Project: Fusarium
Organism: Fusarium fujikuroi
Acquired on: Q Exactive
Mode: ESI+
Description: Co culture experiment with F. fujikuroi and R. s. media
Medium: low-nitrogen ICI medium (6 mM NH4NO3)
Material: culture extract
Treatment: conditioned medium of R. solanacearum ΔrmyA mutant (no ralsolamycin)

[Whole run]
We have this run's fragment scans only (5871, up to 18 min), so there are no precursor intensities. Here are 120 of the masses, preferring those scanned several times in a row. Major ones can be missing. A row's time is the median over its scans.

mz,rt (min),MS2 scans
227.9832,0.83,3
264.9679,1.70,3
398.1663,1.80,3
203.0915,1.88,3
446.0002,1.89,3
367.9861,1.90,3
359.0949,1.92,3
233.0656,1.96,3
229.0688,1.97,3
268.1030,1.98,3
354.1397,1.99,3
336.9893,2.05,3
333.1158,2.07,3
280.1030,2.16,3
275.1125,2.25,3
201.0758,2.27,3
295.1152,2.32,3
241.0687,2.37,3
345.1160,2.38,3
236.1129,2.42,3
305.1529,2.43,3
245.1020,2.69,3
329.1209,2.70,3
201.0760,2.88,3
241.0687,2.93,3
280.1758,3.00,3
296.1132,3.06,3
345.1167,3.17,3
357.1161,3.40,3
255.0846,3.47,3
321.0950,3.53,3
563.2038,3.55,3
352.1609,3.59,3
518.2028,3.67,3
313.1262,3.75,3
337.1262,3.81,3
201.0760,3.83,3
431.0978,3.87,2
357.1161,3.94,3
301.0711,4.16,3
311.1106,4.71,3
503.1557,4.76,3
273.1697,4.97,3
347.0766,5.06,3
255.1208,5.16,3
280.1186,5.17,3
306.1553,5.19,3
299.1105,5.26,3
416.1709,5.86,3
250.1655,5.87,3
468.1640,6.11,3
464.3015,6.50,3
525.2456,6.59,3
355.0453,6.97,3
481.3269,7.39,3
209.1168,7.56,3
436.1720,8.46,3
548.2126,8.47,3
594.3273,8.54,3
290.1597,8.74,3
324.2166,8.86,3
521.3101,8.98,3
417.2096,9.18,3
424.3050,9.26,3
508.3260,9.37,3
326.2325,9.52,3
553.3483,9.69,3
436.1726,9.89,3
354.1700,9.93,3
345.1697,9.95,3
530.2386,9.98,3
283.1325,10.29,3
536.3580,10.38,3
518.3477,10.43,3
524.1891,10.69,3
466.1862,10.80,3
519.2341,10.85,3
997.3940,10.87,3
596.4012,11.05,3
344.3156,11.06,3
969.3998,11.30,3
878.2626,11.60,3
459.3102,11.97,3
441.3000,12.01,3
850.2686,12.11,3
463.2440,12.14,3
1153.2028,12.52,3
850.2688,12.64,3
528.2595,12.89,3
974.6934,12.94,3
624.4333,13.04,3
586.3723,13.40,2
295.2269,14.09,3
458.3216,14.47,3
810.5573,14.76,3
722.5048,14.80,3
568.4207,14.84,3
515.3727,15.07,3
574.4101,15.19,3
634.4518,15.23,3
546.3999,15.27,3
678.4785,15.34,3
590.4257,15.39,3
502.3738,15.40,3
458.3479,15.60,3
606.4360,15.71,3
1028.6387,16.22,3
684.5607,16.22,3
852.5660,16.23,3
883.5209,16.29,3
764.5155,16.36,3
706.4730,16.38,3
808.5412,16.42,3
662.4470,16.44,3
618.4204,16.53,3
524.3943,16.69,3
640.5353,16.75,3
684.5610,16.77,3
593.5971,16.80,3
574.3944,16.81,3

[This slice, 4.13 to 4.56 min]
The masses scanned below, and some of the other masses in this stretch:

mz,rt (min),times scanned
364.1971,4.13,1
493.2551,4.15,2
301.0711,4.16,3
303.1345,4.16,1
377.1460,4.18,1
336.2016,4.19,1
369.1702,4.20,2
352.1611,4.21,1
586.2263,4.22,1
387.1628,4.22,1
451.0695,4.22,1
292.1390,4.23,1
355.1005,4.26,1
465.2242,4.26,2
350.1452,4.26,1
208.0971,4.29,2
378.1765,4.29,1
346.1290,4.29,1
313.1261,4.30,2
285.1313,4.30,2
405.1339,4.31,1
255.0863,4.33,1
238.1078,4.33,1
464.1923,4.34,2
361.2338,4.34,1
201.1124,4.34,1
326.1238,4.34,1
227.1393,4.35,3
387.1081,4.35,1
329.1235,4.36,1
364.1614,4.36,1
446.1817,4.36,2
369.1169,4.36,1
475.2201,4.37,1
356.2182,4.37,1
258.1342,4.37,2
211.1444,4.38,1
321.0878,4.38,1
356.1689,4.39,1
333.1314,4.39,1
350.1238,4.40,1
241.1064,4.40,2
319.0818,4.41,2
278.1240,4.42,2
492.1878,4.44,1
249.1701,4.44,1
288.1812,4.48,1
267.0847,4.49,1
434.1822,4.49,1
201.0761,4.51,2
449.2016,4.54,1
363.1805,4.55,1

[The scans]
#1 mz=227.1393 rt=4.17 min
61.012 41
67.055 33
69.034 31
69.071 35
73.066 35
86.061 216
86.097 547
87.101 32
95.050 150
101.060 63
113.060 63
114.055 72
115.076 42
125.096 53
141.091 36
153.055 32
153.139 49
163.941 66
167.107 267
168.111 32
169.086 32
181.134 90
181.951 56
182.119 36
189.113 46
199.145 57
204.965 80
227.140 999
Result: Likely formula C11H18N2O3 ([M+H]+, ion C11H19N2O3+). Confidence 0.99.
Peak formulas, by exact mass: 227.140 = C11H19N2O3+ (precursor) | 199.145 = C10H19N2O2+ (CO lost) | 182.119 = C10H16NO2+ (CH3NO lost) | 181.134 = C10H17N2O+ (CH2O2 lost) | 169.086 = C9H13O3+ (C2H6N2 lost) | 167.107 = C10H15O2+ (CH4N2O lost) | 153.139 = C9H17N2+ (C2H2O3 lost) | 153.055 = C8H9O3+ (C3H10N2 lost) | 141.091 = C8H13O2+ (C3H6N2O lost) | 125.096 = C8H13O+ (C3H6N2O2 lost) | 115.076 = C6H11O2+ (C5H8N2O lost) | 114.055 = C5H8NO2+ (C6H11NO lost) | 113.060 = C6H9O2+ (C5H10N2O lost) | 101.060 = C5H9O2+ (C6H10N2O lost) | 95.050 = C6H7O+ (C5H12N2O2 lost) | 86.097 = C5H12N+ (C6H7NO3 lost) | 86.061 = C4H8NO+ (C7H11NO2 lost) | 73.066 = C4H9O+ (C7H10N2O2 lost) | 69.071 = C5H9+ (C6H10N2O3 lost) | 69.034 = C4H5O+ (C7H14N2O2 lost) | 67.055 = C5H7+ (C6H12N2O3 lost)
Candidates for C11H18N2O3 [M+H]+, with the chance of each: CCC(C)C1NC(=O)C2C(O)CCN2C1=O (15%) | CC(C)CC1NC(=O)C2C(O)CCN2C1=O (15%) | cyclo(L-Leu-L-4-Hyp), CC(C)CC1NC(=O)C2CC(O)CN2C1=O (6%) | CCC(C)C1NC(=O)C2CC(O)CN2C1=O (5%) | CC(C)CC1N=C(O)C2CCC(O)N2C1=O (5%) | something else (54%)

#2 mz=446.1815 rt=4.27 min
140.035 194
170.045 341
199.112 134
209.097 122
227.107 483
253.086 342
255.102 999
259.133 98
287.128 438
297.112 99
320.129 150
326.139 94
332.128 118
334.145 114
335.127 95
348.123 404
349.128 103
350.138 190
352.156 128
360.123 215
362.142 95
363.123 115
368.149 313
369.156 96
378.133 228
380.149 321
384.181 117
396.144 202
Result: Probably not a sample metabolite as such: calcium adduct ion, CaC17H32N3O8+. Confidence 0.58.

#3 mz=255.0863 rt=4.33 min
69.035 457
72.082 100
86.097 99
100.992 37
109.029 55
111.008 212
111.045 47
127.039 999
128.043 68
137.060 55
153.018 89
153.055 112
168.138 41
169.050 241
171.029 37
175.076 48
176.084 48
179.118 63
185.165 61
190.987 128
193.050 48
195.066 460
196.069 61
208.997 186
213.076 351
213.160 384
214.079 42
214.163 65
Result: Likely formula C12H14O6 ([M+H]+, ion C12H15O6+). Confidence 0.98.
Peak formulas, by exact mass: 213.076 = C10H13O5+ (C2H2O lost) | 195.066 = C10H11O4+ (C2H4O2 lost) | 193.050 = C10H9O4+ (C2H6O2 lost) | 175.076 = C11H11O2+ (CH4O4 lost) | 169.050 = C8H9O4+ (C4H6O2 lost) | 153.055 = C8H9O3+ (C4H6O3 lost) | 153.018 = C7H5O4+ (C5H10O2 lost) | 137.060 = C8H9O2+ (C4H6O4 lost) | 127.039 = C6H7O3+ (C6H8O3 lost) | 111.045 = C6H7O2+ (C6H8O4 lost) | 111.008 = C5H3O3+ (C7H12O3 lost) | 109.029 = C6H5O2+ (C6H10O4 lost) | 69.035 = C4H5O+ (C8H10O5 lost)

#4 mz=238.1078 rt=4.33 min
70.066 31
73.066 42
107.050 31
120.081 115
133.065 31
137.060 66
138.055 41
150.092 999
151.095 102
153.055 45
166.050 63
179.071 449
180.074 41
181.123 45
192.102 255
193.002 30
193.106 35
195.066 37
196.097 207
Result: Level 3: C12H15NO4 | [M+H]+ | N-Acetyl-O-methyltyrosine or isomer | COc1ccc(CC(NC(C)=O)C(=O)O)cc1. Belongs to Carboxylic acids and derivatives.
Peak formulas, by exact mass: 196.097 = C10H14NO3+ (C2H2O lost) | 192.102 = C11H14NO2+ (CH2O2 lost) | 179.071 = C10H11O3+ (C2H5NO lost) | 150.092 = C9H12NO+ (C3H4O3 lost) | 137.060 = C8H9O2+ (C4H7NO2 lost) | 133.065 = C9H9O+ (C3H7NO3 lost)

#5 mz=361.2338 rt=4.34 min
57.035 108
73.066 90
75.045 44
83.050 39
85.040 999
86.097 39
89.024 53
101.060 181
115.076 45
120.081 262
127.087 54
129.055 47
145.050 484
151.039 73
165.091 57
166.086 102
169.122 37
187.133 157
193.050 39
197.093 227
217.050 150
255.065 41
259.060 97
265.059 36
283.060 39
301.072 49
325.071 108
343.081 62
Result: Low-mass fragments fit 120.081 C8H10N+, 101.060 C5H9O2+, 89.024 C3H5O3+, 85.040 C3H5N2O+. Commonly read as 120.081 (phenylalanine immonium), though other structures fit.

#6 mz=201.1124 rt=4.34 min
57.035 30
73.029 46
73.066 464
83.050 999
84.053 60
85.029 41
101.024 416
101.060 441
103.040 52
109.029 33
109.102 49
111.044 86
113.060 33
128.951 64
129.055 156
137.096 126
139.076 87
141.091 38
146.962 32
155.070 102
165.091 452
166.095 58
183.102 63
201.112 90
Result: Ion formula C10H17O4+; adduct and structure open. Confidence 0.98.
Peak formulas, by exact mass: 201.112 = C10H17O4+ (precursor) | 183.102 = C10H15O3+ (H2O lost) | 165.091 = C10H13O2+ (2 H2O lost) | 155.070 = C8H11O3+ (C2H6O lost) | 139.076 = C8H11O2+ (C2H6O2 lost) | 137.096 = C9H13O+ (CH2O2 + H2O lost) | 129.055 = C6H9O3+ (C4H8O lost) | 111.044 = C6H7O2+ (C4H10O2 lost) | 109.102 = C8H13+ (C2H4O4 lost) | 103.040 = C4H7O3+ (C6H10O lost) | 101.060 = C5H9O2+ (C5H8O2 lost) | 101.024 = C4H5O3+ (C6H12O lost) | 85.029 = C4H5O2+ (C6H12O2 lost) | 83.050 = C5H7O+ (C5H10O3 lost) | 73.066 = C4H9O+ (C6H8O3 lost) | 73.029 = C3H5O2+ (C7H12O2 lost)

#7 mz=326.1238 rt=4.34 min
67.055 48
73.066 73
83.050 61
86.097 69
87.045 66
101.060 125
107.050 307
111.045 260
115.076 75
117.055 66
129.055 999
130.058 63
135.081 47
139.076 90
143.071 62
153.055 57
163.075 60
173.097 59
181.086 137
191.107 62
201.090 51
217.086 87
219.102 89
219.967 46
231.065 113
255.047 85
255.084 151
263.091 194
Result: Best ion formula, uncertain: C15H20NO7+. Confidence 0.84.
Peak formulas, by exact mass: 231.065 = C13H11O4+ | 219.102 = C13H15O3+ (C2H5NO4 lost) | 217.086 = C13H13O3+ (C2H7NO4 lost) | 191.107 = C12H15O2+ (C3H5NO5 lost) | 181.086 = C10H13O3+ (C5H7NO4 lost) | 173.097 = C12H13O+ (C3H7NO6 lost) | 163.075 = C10H11O2+ (C5H9NO5 lost) | 153.055 = C8H9O3+ (C7H11NO4 lost) | 143.071 = C7H11O3+ (C8H9NO4 lost) | 139.076 = C8H11O2+ (C7H9NO5 lost) | 135.081 = C9H11O+ (C6H9NO6 lost) | 129.055 = C6H9O3+ (C9H11NO4 lost) | 117.055 = C5H9O3+ | 115.076 = C6H11O2+ | 111.045 = C6H7O2+ | 107.050 = C7H7O+ | 101.060 = C5H9O2+ | 87.045 = C4H7O2+ | 86.097 = C5H12N+ | 83.050 = C5H7O+ | 73.066 = C4H9O+ | 67.055 = C5H7+

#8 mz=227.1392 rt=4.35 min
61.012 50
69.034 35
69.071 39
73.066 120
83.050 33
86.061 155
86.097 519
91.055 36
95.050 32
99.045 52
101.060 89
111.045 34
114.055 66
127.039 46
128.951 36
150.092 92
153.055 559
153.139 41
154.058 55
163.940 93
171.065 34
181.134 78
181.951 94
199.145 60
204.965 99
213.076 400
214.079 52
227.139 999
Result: Likely formula C11H18N2O3 ([M+H]+, ion C11H19N2O3+). Confidence 0.94. Class: Carboxylic acids and derivatives.
Peak formulas, by exact mass: 227.139 = C11H19N2O3+ (precursor) | 199.145 = C10H19N2O2+ (CO lost) | 181.134 = C10H17N2O+ (CH2O2 lost) | 153.139 = C9H17N2+ (C2H2O3 lost) | 153.055 = C8H9O3+ (C3H10N2 lost) | 150.092 = C9H12NO+ (C2H7NO2 lost) | 127.039 = C6H7O3+ (C5H12N2 lost) | 114.055 = C5H8NO2+ (C6H11NO lost) | 111.045 = C6H7O2+ (C5H12N2O lost) | 101.060 = C5H9O2+ (C6H10N2O lost) | 99.045 = C5H7O2+ (C6H12N2O lost) | 95.050 = C6H7O+ (C5H12N2O2 lost) | 91.055 = C7H7+ (C4H12N2O3 lost) | 86.097 = C5H12N+ (C6H7NO3 lost) | 86.061 = C4H8NO+ (C7H11NO2 lost) | 83.050 = C5H7O+ (C6H12N2O2 lost) | 73.066 = C4H9O+ (C7H10N2O2 lost) | 69.071 = C5H9+ (C6H10N2O3 lost) | 69.034 = C4H5O+ (C7H14N2O2 lost)
Candidates for C11H18N2O3 [M+H]+, with the chance of each: CCC(C)C1NC(=O)C2C(O)CCN2C1=O (6%) | CCC(C)C1NC(=O)C2CC(O)CN2C1=O (5%) | CCC(C)C1NC(=O)C2CCC(O)N2C1=O (3%) | something else (86%)

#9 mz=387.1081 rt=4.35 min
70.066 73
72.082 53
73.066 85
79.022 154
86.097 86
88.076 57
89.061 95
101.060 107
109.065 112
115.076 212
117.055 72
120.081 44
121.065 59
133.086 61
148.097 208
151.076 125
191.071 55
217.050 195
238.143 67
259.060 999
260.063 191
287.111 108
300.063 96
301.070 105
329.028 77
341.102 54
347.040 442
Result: Low-mass fragments fit 148.097 C6H14NO3+, 133.086 C6H13O3+, 117.055 C5H9O3+, 115.076 C6H11O2+, 109.065 C7H9O+, 101.060 C5H9O2+, 89.061 C4H9O2+, 88.076 C4H10NO+, 86.097 C5H12N+, 72.082 C4H10N+, 70.066 C4H8N+.

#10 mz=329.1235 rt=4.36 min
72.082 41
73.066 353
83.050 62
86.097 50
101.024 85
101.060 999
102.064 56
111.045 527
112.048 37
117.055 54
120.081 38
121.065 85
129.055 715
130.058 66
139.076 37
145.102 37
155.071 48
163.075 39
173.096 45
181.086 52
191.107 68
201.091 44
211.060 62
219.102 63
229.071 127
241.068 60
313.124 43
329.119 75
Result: Best ion formula, uncertain: C15H21O8+. Confidence 0.53.
Peak formulas, by exact mass: 229.071 = C10H13O6+ (C5H8O2 lost) | 219.102 = C13H15O3+ (C2H6O5 lost) | 211.060 = C10H11O5+ (C5H10O3 lost) | 201.091 = C13H13O2+ | 191.107 = C12H15O2+ (C3H6O6 lost) | 181.086 = C10H13O3+ (C5H8O5 lost) | 173.096 = C12H13O+ (C3H8O7 lost) | 155.071 = C8H11O3+ (C7H10O5 lost) | 129.055 = C6H9O3+ | 121.065 = C8H9O+ | 117.055 = C5H9O3+ | 111.045 = C6H7O2+ | 101.060 = C5H9O2+ | 101.024 = C4H5O3+ | 83.050 = C5H7O+ | 73.066 = C4H9O+

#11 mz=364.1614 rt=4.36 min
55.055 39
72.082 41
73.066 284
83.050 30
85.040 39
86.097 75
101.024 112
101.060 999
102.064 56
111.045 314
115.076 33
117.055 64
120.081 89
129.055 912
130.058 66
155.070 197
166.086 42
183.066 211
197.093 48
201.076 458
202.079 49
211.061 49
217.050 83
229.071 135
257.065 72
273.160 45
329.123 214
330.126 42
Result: Low-mass fragments fit 129.055 C6H9O3+, 120.081 C8H10N+, 117.055 C5H9O3+, 111.045 C6H7O2+, 101.060 C5H9O2+, 101.024 C4H5O3+, 86.097 C5H12N+, 73.066 C4H9O+.

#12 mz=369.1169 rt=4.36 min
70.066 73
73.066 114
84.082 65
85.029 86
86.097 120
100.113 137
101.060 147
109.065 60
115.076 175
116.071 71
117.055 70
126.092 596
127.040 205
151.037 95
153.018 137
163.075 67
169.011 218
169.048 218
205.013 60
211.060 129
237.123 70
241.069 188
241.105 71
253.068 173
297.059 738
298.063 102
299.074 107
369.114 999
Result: Low-mass fragments fit 127.040 C6H7O3+, 126.092 C7H12NO+, 117.055 C5H9O3+, 116.071 C5H10NO2+, 115.076 C6H11O2+, 109.065 C7H9O+, 101.060 C5H9O2+, 100.113 C6H14N+, 86.097 C5H12N+, 85.029 C4H5O2+, 84.082 C5H10N+. Commonly read as 86.097 (leucine or isoleucine immonium), though other structures fit.

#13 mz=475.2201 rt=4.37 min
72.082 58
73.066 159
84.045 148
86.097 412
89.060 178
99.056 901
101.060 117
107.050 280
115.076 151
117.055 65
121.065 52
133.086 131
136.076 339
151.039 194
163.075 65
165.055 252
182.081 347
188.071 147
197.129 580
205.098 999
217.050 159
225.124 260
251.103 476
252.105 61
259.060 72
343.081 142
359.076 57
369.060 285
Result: Best ion formula, uncertain: C23H31N4O7+. Confidence 0.71.
Peak formulas, by exact mass: 259.060 = C14H11O5+ | 251.103 = C12H15N2O4+ | 225.124 = C11H17N2O3+ | 217.050 = C12H9O4+ | 205.098 = C11H13N2O2+ | 197.129 = C10H17N2O2+ | 188.071 = C11H10NO2+ | 182.081 = C9H12NO3+ | 165.055 = C9H9O3+ | 163.075 = C10H11O2+ | 151.039 = C8H7O3+ | 136.076 = C8H10NO+ | 133.086 = C6H13O3+ | 121.065 = C8H9O+ | 117.055 = C5H9O3+ | 115.076 = C6H11O2+ | 107.050 = C7H7O+ | 99.056 = C4H7N2O+ | 89.060 = C4H9O2+ | 86.097 = C5H12N+ | 84.045 = C4H6NO+ | 73.066 = C4H9O+ | 72.082 = C4H10N+

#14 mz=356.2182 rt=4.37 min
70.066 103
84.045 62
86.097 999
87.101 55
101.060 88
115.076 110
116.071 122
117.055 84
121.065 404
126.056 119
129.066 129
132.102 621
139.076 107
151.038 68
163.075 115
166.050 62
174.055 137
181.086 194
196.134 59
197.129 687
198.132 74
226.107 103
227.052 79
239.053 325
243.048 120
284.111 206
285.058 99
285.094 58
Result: Low-mass fragments fit 132.102 C6H14NO2+, 129.066 C5H9N2O2+, 126.056 C6H8NO2+, 121.065 C8H9O+, 117.055 C5H9O3+, 116.071 C5H10NO2+, 115.076 C6H11O2+, 101.060 C5H9O2+, 86.097 C5H12N+, 84.045 C4H6NO+. Commonly read as 86.097 (leucine or isoleucine immonium), though other structures fit. Candidate ion formulas, none certain: C17H30N3O5+, score 0.18.

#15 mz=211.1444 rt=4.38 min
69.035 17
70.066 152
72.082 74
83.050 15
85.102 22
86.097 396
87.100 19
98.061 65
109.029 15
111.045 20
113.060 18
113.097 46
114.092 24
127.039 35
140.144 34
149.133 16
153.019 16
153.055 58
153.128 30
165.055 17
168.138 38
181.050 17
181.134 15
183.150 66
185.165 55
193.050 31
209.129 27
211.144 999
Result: Likely formula C11H18N2O2 ([M+H]+, ion C11H19N2O2+). Confidence 1.00. Class: Carboxylic acids and derivatives.
Peak formulas, by exact mass: 211.144 = C11H19N2O2+ (precursor) | 183.150 = C10H19N2O+ (CO lost) | 168.138 = C10H18NO+ (HNCO lost) | 153.128 = C10H17O+ (CH2N2O lost) | 140.144 = C9H18N+ (C2HNO2 lost) | 114.092 = C6H12NO+ (C5H7NO lost) | 113.097 = C7H13O+ (C4H6N2O lost) | 113.060 = C6H9O2+ (C5H10N2 lost) | 111.045 = C6H7O2+ (C5H12N2 lost) | 98.061 = C5H8NO+ (C6H11NO lost) | 86.097 = C5H12N+ (C6H7NO2 lost) | 85.102 = C6H13+ (C5H6N2O2 lost) | 72.082 = C4H10N+ (C7H9NO2 lost) | 70.066 = C4H8N+ (C7H11NO2 lost) | 69.035 = C4H5O+ (C7H14N2O lost)
Candidates for C11H18N2O2 [M+H]+, with the chance of each: Cyclo(proline-leucine), CC(C)CC1NC(=O)C2CCCN2C1=O (44%) | something else (56%)

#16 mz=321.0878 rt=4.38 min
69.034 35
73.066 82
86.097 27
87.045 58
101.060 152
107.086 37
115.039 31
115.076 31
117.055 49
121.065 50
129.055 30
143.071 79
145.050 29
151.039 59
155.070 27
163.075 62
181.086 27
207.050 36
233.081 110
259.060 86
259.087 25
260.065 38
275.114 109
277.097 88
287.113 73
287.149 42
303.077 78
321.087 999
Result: Low-mass fragments fit 143.071 C7H11O3+, 129.055 C6H9O3+, 121.065 C8H9O+, 117.055 C5H9O3+, 115.076 C6H11O2+, 115.039 C5H7O3+, 107.086 C8H11+, 101.060 C5H9O2+, 87.045 C4H7O2+, 86.097 C5H12N+, 73.066 C4H9O+, 69.034 C4H5O+. Commonly read as 86.097 (leucine or isoleucine immonium), though other structures fit.

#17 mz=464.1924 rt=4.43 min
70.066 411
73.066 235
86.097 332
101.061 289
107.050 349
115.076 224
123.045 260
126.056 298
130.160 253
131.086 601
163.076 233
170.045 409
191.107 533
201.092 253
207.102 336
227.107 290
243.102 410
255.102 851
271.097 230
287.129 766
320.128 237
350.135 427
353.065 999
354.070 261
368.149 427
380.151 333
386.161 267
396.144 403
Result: Low-mass fragments fit 131.086 C10H11+, 130.160 C8H20N+, 126.056 C6H8NO2+, 123.045 C7H7O2+, 115.076 C6H11O2+, 107.050 C7H7O+, 86.097 C5H12N+. Commonly read as 86.097 (leucine or isoleucine immonium), though other structures fit. Candidate ion formulas, none certain: C23H30NO9+, score 0.23.

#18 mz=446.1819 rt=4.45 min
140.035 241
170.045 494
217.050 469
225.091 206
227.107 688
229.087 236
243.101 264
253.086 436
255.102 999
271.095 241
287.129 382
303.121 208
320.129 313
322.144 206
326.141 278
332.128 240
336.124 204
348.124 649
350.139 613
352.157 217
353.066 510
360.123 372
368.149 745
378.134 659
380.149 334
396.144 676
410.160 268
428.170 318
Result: Probably not a sample metabolite as such: calcium adduct ion, CaC17H32N3O8+. Confidence 0.58.

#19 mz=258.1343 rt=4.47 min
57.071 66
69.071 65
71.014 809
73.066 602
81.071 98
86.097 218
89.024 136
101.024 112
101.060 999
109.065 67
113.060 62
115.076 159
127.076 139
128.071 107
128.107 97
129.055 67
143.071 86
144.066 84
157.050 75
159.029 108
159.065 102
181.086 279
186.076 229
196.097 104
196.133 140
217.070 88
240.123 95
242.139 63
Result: Best ion formula, uncertain: C12H20NO5+. Confidence 0.71.
Peak formulas, by exact mass: 240.123 = C12H18NO4+ (H2O lost) | 196.133 = C11H18NO2+ (CH2O3 lost) | 196.097 = C10H14NO3+ (C2H6O2 lost) | 186.076 = C8H12NO4+ (C4H8O lost) | 181.086 = C10H13O3+ (C2H7NO2 lost) | 159.065 = C7H11O4+ (C5H9NO lost) | 159.029 = C6H7O5+ (C6H13N lost) | 157.050 = C7H9O4+ (C5H11NO lost) | 144.066 = C6H10NO3+ (C6H10O2 lost) | 143.071 = C7H11O3+ (C5H9NO2 lost) | 129.055 = C6H9O3+ (C6H11NO2 lost) | 128.107 = C7H14NO+ (C5H6O4 lost) | 128.071 = C6H10NO2+ (C6H10O3 lost) | 127.076 = C7H11O2+ (C5H9NO3 lost) | 115.076 = C6H11O2+ (C6H9NO3 lost) | 113.060 = C6H9O2+ (C6H11NO3 lost) | 109.065 = C7H9O+ (C5H11NO4 lost) | 101.060 = C5H9O2+ (C7H11NO3 lost) | 101.024 = C4H5O3+ (C8H15NO2 lost) | 89.024 = C3H5O3+ (C9H15NO2 lost) | 86.097 = C5H12N+ (C7H8O5 lost) | 81.071 = C6H9+ (C6H11NO5 lost) | 73.066 = C4H9O+ (C8H11NO4 lost) | 71.014 = C3H3O2+ (C9H17NO3 lost) | 69.071 = C5H9+ (C7H11NO5 lost) | 57.071 = C4H9+

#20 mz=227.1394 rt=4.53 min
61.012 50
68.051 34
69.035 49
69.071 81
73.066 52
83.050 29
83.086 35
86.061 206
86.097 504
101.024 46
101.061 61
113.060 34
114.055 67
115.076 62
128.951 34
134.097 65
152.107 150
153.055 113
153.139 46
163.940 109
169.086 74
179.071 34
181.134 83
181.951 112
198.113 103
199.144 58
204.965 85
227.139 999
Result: Ion formula C11H19N2O3+; adduct and structure open. Confidence 0.99. Class: Carboxylic acids and derivatives.
Peak formulas, by exact mass: 227.139 = C11H19N2O3+ (precursor) | 199.144 = C10H19N2O2+ (CO lost) | 198.113 = C10H16NO3+ (CH3N lost) | 181.134 = C10H17N2O+ (CH2O2 lost) | 169.086 = C9H13O3+ (C2H6N2 lost) | 153.139 = C9H17N2+ (C2H2O3 lost) | 153.055 = C8H9O3+ (C3H10N2 lost) | 152.107 = C9H14NO+ (C2H5NO2 lost) | 134.097 = C9H12N+ (C2H7NO3 lost) | 115.076 = C6H11O2+ (C5H8N2O lost) | 114.055 = C5H8NO2+ (C6H11NO lost) | 113.060 = C6H9O2+ (C5H10N2O lost) | 101.061 = C5H9O2+ (C6H10N2O lost) | 101.024 = C4H5O3+ (C7H14N2 lost) | 86.097 = C5H12N+ (C6H7NO3 lost) | 86.061 = C4H8NO+ (C7H11NO2 lost) | 83.086 = C6H11+ (C5H8N2O3 lost) | 83.050 = C5H7O+ (C6H12N2O2 lost) | 73.066 = C4H9O+ (C7H10N2O2 lost) | 69.071 = C5H9+ (C6H10N2O3 lost) | 69.035 = C4H5O+ (C7H14N2O2 lost) | 68.051 = C4H6N+ (C7H13NO3 lost)

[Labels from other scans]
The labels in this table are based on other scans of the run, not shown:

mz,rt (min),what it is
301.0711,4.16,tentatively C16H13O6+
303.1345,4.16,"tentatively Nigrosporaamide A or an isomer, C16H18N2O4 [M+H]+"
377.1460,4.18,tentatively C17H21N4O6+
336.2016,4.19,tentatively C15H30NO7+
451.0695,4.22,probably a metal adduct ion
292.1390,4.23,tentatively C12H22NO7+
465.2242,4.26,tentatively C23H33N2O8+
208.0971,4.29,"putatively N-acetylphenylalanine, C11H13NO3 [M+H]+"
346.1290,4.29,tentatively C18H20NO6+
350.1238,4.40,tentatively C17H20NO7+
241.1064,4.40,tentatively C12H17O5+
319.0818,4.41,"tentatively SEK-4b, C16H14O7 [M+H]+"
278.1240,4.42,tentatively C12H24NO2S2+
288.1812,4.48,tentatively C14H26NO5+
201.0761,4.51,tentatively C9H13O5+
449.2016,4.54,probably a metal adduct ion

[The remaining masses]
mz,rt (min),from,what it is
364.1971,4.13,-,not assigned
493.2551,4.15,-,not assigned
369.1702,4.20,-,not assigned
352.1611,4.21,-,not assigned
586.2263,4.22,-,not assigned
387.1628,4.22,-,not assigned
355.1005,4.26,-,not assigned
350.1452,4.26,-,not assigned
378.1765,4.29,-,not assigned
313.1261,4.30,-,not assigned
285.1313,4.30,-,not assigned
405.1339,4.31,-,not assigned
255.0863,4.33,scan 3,probably C12H14O6 [M+H]+
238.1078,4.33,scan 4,"tentatively N-Acetyl-O-methyltyrosine or an isomer, C12H15NO4 [M+H]+"
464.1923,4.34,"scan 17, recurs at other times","not assigned (perhaps background, or a peak's tail)"
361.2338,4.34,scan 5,not assigned
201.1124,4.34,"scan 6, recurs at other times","C10H17O4+ (perhaps background, or a peak's tail)"
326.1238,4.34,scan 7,tentatively C15H20NO7+
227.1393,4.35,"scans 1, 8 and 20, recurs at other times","probably C11H18N2O3 [M+H]+ (perhaps background, or a peak's tail)"
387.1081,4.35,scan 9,not assigned
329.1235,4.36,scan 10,tentatively C15H21O8+
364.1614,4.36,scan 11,not assigned
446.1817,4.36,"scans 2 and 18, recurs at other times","probably a calcium adduct ion (perhaps background, or a peak's tail)"
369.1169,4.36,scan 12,not assigned
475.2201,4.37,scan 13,tentatively C23H31N4O7+
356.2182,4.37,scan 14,not assigned
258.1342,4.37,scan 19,tentatively C12H20NO5+
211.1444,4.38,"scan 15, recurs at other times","probably C11H18N2O2 [M+H]+ (perhaps background, or a peak's tail)"
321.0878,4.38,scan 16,not assigned
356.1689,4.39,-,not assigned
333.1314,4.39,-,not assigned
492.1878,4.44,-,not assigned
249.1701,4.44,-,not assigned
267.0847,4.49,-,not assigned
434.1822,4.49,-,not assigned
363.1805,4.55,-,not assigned